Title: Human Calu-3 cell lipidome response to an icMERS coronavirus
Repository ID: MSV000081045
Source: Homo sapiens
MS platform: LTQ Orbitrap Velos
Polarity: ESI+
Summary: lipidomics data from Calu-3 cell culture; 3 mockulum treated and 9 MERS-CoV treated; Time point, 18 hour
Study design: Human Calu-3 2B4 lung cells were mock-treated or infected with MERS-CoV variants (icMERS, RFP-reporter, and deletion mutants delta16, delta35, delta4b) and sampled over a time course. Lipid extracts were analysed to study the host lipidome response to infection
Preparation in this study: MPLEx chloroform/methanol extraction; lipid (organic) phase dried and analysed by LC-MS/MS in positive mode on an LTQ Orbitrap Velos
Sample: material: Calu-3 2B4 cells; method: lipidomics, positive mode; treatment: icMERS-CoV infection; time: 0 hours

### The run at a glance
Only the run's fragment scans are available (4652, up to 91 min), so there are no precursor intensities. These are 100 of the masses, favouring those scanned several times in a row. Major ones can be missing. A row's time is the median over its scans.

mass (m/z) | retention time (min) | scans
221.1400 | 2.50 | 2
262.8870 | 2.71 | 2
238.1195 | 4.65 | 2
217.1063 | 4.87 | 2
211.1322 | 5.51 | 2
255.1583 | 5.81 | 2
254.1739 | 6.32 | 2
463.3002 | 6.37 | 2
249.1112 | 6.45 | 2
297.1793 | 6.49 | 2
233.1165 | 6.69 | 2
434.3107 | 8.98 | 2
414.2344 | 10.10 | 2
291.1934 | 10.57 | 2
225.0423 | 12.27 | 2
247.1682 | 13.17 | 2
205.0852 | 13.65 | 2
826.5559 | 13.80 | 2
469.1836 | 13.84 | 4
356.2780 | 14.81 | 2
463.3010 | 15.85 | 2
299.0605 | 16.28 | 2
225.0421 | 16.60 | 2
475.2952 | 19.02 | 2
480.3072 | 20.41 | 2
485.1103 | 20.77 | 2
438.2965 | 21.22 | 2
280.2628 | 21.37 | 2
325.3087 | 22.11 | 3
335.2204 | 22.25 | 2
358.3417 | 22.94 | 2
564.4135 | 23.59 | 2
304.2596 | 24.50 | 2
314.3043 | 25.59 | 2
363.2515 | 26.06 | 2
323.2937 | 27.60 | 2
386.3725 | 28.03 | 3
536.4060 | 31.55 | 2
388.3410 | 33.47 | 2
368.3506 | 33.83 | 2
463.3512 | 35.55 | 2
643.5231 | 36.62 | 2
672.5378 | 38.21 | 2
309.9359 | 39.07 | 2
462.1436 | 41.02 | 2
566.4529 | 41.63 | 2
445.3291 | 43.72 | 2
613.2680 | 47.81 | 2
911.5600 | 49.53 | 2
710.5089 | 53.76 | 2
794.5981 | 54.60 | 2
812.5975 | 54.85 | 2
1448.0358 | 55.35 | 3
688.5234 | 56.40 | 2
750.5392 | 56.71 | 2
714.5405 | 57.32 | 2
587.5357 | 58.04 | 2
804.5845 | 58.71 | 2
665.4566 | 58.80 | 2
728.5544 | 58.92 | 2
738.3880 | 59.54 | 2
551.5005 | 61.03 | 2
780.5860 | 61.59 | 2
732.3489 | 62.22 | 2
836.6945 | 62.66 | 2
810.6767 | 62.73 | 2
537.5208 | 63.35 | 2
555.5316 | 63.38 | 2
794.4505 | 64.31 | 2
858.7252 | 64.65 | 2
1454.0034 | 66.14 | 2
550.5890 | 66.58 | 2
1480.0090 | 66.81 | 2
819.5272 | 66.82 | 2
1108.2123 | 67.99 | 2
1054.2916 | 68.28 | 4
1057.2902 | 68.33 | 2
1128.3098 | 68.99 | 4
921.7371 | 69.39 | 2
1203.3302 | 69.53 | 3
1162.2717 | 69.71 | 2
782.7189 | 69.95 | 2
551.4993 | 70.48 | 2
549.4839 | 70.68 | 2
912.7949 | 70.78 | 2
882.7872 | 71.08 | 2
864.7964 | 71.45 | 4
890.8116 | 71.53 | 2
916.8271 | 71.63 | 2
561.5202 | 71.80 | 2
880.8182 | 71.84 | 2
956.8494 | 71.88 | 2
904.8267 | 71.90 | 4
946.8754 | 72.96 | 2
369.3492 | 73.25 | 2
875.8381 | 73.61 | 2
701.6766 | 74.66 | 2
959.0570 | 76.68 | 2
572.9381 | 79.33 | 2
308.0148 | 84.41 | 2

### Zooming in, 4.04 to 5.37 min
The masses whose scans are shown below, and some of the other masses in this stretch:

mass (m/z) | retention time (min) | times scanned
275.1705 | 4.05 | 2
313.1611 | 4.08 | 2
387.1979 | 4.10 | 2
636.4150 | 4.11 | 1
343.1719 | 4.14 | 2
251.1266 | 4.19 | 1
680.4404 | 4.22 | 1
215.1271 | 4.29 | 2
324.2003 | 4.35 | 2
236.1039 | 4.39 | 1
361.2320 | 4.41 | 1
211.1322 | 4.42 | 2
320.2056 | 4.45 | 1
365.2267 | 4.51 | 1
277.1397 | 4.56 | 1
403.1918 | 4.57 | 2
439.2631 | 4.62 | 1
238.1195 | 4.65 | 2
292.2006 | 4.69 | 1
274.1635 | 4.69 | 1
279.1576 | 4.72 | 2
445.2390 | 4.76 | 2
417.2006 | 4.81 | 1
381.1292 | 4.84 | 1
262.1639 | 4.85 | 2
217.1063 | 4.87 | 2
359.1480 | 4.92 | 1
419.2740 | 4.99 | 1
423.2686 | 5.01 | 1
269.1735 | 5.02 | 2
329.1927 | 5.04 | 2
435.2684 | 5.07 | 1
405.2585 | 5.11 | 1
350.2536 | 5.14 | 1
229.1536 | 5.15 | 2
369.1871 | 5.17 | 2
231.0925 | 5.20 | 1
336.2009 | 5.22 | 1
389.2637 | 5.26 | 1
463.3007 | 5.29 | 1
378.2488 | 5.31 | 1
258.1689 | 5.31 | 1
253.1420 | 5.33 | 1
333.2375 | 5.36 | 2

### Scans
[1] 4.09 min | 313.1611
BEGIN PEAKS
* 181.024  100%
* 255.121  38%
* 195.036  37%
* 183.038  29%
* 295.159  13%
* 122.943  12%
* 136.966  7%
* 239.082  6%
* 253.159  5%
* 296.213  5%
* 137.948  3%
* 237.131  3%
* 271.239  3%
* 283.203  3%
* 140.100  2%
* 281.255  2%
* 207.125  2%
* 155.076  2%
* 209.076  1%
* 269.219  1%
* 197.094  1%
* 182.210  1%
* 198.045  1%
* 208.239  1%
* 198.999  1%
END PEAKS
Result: Ion formula probably C14H26NaO6+. This scan alone may not settle the call. Much of the strong signal is not assigned to this ion.

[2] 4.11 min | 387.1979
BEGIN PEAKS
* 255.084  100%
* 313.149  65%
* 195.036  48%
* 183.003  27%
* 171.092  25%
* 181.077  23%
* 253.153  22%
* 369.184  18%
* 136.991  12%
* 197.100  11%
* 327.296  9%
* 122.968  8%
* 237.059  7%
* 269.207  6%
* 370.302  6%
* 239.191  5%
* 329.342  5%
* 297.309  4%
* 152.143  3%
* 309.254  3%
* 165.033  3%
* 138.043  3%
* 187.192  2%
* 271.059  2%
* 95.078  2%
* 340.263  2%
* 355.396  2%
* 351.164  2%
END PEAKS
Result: Ion formula probably C17H32NaO8+. This scan alone may not settle the call. Much of the strong signal is not assigned to this ion.

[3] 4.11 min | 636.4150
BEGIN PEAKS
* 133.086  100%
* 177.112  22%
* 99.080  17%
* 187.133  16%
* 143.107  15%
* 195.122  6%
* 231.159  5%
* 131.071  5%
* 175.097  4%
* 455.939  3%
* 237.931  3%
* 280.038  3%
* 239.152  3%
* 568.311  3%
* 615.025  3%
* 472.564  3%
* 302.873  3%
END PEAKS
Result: Ion formula probably C28H62NO14+.
Chance of each structure for C28H58O14 [M+NH4]+:
OCCOCCOCCOCCOCCOCCOCCCCOCCOCCOCCOCCOCCOCCO (in silico), p=0.08
OCCOCCOCCOCCOCCOCCCCOCCOCCOCCOCCOCCOCCOCCO (in silico), p=0.03
something else, p=0.89
Annotated peaks:
m/z 231.159 C12H23O4+
m/z 195.122 C8H19O5+
m/z 187.133 C10H19O3+
m/z 177.112 C8H17O4+
m/z 143.107 C8H15O2+
m/z 133.086 C6H13O3+
m/z 131.071 C6H11O3+
m/z 99.080 C6H11O+

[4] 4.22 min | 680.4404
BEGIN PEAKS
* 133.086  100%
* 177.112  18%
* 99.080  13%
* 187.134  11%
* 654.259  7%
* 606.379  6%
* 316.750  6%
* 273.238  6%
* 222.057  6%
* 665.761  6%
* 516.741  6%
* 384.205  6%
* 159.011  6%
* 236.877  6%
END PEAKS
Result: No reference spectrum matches. No formula scored well. Small ions: 133.086 C6H13O3+, 99.080 C6H11O+. Possible markers: 133.086 (polyethylene glycol unit).

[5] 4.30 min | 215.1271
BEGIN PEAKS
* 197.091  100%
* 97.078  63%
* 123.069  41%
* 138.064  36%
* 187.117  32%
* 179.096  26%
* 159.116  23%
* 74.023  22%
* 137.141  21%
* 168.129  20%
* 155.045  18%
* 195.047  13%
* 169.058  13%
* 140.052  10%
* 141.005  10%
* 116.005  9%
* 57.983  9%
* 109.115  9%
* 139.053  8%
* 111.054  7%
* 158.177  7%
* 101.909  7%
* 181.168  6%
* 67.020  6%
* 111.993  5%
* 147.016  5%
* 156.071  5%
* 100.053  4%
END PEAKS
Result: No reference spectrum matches. No formula scored well.

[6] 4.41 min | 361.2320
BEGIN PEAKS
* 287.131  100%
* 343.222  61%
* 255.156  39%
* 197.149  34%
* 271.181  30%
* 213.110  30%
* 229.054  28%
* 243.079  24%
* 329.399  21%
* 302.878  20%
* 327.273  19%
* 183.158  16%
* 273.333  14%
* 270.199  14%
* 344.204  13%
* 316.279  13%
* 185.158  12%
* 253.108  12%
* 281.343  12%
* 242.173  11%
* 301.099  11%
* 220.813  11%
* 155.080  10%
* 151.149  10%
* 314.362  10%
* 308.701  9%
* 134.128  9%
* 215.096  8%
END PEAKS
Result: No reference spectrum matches. No formula scored well. Losses from the precursor: H2O to 343.222. Small ions: 151.149 C11H19+, 134.128 C5H16N3O+.

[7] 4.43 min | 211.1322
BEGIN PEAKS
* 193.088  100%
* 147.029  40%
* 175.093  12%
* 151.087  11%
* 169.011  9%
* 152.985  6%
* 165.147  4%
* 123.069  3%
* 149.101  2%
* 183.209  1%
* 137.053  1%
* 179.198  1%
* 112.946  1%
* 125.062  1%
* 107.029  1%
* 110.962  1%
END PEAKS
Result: Composition C12H19O3+; not identified further. This scan alone may not settle the call. Much of the strong signal is not assigned to this ion.

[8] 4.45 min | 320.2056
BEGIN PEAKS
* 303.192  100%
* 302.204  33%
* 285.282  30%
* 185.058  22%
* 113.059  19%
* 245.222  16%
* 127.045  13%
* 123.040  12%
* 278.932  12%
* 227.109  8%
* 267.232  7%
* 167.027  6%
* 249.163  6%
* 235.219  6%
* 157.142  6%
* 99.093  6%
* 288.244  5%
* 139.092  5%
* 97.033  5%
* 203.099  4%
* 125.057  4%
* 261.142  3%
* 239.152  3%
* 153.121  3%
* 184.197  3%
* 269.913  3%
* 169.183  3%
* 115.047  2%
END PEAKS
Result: Ion formula probably C15H30NO6+. This scan alone may not settle the call. Much of the strong signal is not assigned to this ion.

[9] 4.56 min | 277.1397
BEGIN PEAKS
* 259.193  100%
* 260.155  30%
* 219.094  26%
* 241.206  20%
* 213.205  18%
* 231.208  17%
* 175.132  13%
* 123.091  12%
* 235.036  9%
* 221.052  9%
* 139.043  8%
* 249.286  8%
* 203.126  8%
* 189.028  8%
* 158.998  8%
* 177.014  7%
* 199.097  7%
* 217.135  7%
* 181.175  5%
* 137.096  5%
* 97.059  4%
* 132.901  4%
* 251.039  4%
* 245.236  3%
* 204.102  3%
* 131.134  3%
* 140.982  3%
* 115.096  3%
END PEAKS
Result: Ion formula probably C14H22NaO4+. This scan alone may not settle the call. Much of the strong signal is not assigned to this ion.

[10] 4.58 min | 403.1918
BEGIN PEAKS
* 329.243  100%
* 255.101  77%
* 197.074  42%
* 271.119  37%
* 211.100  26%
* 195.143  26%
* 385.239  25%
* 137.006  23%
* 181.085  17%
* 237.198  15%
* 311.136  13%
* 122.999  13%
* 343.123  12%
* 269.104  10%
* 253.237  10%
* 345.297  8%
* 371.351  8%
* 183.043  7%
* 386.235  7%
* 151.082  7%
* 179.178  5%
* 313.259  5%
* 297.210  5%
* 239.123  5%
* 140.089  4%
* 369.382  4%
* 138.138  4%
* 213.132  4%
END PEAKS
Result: Ion formula probably C17H32NaO9+. This scan alone may not settle the call. Much of the strong signal is not assigned to this ion.

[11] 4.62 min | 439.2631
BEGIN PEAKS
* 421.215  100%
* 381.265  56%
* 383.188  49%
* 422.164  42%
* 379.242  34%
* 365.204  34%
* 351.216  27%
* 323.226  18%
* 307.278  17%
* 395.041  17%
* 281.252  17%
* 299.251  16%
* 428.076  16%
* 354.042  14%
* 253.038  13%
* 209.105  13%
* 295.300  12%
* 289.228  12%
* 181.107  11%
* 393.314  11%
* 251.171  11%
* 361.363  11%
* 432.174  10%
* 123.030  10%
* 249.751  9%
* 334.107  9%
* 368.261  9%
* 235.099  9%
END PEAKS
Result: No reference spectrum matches. No formula scored well. Losses from the precursor: C2H4O2 to 379.242.

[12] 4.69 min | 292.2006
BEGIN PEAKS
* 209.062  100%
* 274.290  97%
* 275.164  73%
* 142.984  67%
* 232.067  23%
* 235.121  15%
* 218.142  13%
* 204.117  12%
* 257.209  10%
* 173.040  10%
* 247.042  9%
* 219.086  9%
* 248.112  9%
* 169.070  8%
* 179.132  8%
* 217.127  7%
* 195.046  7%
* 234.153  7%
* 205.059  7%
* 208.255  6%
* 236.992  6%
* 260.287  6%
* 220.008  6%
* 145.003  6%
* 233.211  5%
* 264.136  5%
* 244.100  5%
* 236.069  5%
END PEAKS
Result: Ion formula probably C16H26N3O2+. This scan alone may not settle the call. Much of the strong signal is not assigned to this ion.

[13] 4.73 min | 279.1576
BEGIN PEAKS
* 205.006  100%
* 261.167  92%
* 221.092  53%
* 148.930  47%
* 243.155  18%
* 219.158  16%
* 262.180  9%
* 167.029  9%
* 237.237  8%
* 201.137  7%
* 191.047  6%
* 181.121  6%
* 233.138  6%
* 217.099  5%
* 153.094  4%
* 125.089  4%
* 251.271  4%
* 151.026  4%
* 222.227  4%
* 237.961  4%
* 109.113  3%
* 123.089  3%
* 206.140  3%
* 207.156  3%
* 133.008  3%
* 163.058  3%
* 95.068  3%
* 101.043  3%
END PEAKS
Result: Composition C16H23O4+; not identified further. This scan alone may not settle the call. Much of the strong signal is not assigned to this ion.

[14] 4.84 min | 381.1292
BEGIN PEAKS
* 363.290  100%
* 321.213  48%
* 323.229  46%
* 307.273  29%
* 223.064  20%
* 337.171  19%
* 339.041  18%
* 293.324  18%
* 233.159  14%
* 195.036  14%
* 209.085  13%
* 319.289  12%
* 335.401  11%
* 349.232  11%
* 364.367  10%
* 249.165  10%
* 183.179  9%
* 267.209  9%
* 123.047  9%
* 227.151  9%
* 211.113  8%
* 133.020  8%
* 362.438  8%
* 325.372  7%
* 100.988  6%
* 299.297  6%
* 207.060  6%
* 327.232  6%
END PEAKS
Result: Ion formula probably C20H22NaO6+. This scan alone may not settle the call.

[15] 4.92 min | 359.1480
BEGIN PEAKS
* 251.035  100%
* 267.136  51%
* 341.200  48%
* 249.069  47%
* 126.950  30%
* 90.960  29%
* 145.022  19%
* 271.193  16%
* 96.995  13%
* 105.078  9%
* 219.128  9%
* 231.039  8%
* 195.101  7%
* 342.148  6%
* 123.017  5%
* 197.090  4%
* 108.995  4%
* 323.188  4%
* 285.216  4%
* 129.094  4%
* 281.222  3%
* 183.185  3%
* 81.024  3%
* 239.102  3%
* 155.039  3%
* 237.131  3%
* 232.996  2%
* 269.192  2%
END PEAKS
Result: Ion formula probably C20H23O6+. This scan alone may not settle the call. Much of the strong signal is not assigned to this ion.

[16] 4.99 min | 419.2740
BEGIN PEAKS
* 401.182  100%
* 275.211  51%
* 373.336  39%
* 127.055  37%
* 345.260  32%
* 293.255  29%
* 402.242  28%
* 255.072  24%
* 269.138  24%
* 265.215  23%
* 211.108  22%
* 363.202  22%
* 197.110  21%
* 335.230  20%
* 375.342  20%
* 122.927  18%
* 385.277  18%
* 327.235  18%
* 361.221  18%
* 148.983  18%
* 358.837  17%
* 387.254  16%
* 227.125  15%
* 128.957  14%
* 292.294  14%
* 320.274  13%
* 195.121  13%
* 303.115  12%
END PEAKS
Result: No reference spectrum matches. No formula scored well. Small ions: 127.055 C10H7+.

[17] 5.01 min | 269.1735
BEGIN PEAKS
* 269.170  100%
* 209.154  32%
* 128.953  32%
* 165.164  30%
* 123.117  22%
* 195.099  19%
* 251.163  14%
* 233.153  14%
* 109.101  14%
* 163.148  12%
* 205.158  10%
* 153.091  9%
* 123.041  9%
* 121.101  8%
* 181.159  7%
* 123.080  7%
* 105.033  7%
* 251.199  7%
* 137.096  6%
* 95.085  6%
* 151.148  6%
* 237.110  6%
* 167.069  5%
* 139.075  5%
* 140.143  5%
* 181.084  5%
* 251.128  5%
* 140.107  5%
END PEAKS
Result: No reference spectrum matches. No formula scored well. Losses from the precursor: H2O to 251.163, 2 H2O to 233.153, C2H4O2 to 209.154, C6H10O4 to 123.117. Small ions: 165.164 C12H21+, 163.148 C12H19+, 151.148 C11H19+, 140.143 C9H18N+, 137.096 C9H13O+, 123.117 C9H15+, 121.101 C9H13+, 109.101 C8H13+, 95.085 C7H11+.

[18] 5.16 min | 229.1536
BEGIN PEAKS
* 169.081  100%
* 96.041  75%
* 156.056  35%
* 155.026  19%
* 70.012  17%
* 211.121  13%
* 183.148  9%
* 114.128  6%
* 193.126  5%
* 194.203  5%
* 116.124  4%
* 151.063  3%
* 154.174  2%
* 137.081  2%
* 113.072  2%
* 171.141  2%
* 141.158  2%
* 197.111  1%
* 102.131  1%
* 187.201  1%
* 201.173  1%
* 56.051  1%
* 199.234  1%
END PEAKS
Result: Ion formula probably C11H21N2O3+. This scan alone may not settle the call. Much of the strong signal is not assigned to this ion.

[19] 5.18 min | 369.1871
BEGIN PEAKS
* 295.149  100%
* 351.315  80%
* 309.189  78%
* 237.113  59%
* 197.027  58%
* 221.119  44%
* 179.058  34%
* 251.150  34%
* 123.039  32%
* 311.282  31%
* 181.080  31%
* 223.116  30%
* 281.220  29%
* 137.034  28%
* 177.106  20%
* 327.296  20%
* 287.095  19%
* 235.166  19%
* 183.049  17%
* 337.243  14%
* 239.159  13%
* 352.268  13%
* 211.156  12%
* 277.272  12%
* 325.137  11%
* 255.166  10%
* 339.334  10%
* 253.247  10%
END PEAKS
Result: Ion formula probably C17H30NaO7+. This scan alone may not settle the call. Much of the strong signal is not assigned to this ion.

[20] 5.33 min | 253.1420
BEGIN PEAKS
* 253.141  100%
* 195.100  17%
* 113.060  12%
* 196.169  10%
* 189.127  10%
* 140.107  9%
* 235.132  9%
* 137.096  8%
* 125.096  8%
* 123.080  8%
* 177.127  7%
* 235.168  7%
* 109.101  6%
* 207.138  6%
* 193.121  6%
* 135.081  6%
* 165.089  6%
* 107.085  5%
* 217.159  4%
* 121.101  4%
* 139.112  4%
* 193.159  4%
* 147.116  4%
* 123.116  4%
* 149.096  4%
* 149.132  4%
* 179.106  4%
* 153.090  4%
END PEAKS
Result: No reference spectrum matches. No formula scored well. Losses from the precursor: H2O to 235.132, CH2O2 to 207.138, C2H4O2 to 193.121, CH2O2 + H2O to 189.127. Small ions: 149.132 C11H17+, 149.096 C10H13O+, 147.116 C11H15+, 139.112 C9H15O+, 137.096 C9H13O+, 135.081 C9H11O+, 123.116 C9H15+, 121.101 C9H13+, 113.060 C6H9O2+, 109.101 C8H13+, 107.085 C8H11+.

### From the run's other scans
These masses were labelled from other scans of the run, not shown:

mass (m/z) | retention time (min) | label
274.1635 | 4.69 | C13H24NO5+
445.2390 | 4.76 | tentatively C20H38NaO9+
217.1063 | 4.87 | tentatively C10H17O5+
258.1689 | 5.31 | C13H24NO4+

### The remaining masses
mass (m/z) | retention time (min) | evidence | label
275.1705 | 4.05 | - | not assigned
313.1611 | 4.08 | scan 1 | tentatively C14H26NaO6+ (the spectrum may be mixed)
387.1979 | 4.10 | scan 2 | tentatively C17H32NaO8+ (the spectrum may be mixed)
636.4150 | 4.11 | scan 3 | tentatively C28H62NO14+
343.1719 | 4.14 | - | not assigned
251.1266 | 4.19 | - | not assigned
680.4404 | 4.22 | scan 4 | not assigned
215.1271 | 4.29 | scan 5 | not assigned
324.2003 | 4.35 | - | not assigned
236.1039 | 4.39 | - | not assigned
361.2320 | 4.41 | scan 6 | not assigned
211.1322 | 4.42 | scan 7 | probably C12H19O3+ (the spectrum may be mixed)
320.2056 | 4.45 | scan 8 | tentatively C15H30NO6+ (the spectrum may be mixed)
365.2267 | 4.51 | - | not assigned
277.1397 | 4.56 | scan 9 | tentatively C14H22NaO4+ (the spectrum may be mixed)
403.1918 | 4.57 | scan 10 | tentatively C17H32NaO9+ (the spectrum may be mixed)
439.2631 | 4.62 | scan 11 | not assigned
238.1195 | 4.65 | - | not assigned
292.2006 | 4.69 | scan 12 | tentatively C16H26N3O2+ (the spectrum may be mixed)
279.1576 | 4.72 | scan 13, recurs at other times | probably C16H23O4+ (the spectrum may be mixed) (perhaps background, or a peak's tail)
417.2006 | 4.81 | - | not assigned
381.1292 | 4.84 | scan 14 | tentatively C20H22NaO6+
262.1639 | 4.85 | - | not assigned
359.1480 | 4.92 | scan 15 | tentatively C20H23O6+ (the spectrum may be mixed)
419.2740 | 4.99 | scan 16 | not assigned
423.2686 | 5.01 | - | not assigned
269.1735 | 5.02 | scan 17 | not assigned
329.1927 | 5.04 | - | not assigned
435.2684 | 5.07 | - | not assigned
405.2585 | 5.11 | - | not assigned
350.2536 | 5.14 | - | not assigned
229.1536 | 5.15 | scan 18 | tentatively C11H21N2O3+ (the spectrum may be mixed)
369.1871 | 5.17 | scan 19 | tentatively C17H30NaO7+ (the spectrum may be mixed)
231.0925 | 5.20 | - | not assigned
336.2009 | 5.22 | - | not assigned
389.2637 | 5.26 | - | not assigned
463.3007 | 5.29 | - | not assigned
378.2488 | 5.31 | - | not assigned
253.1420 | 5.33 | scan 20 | not assigned
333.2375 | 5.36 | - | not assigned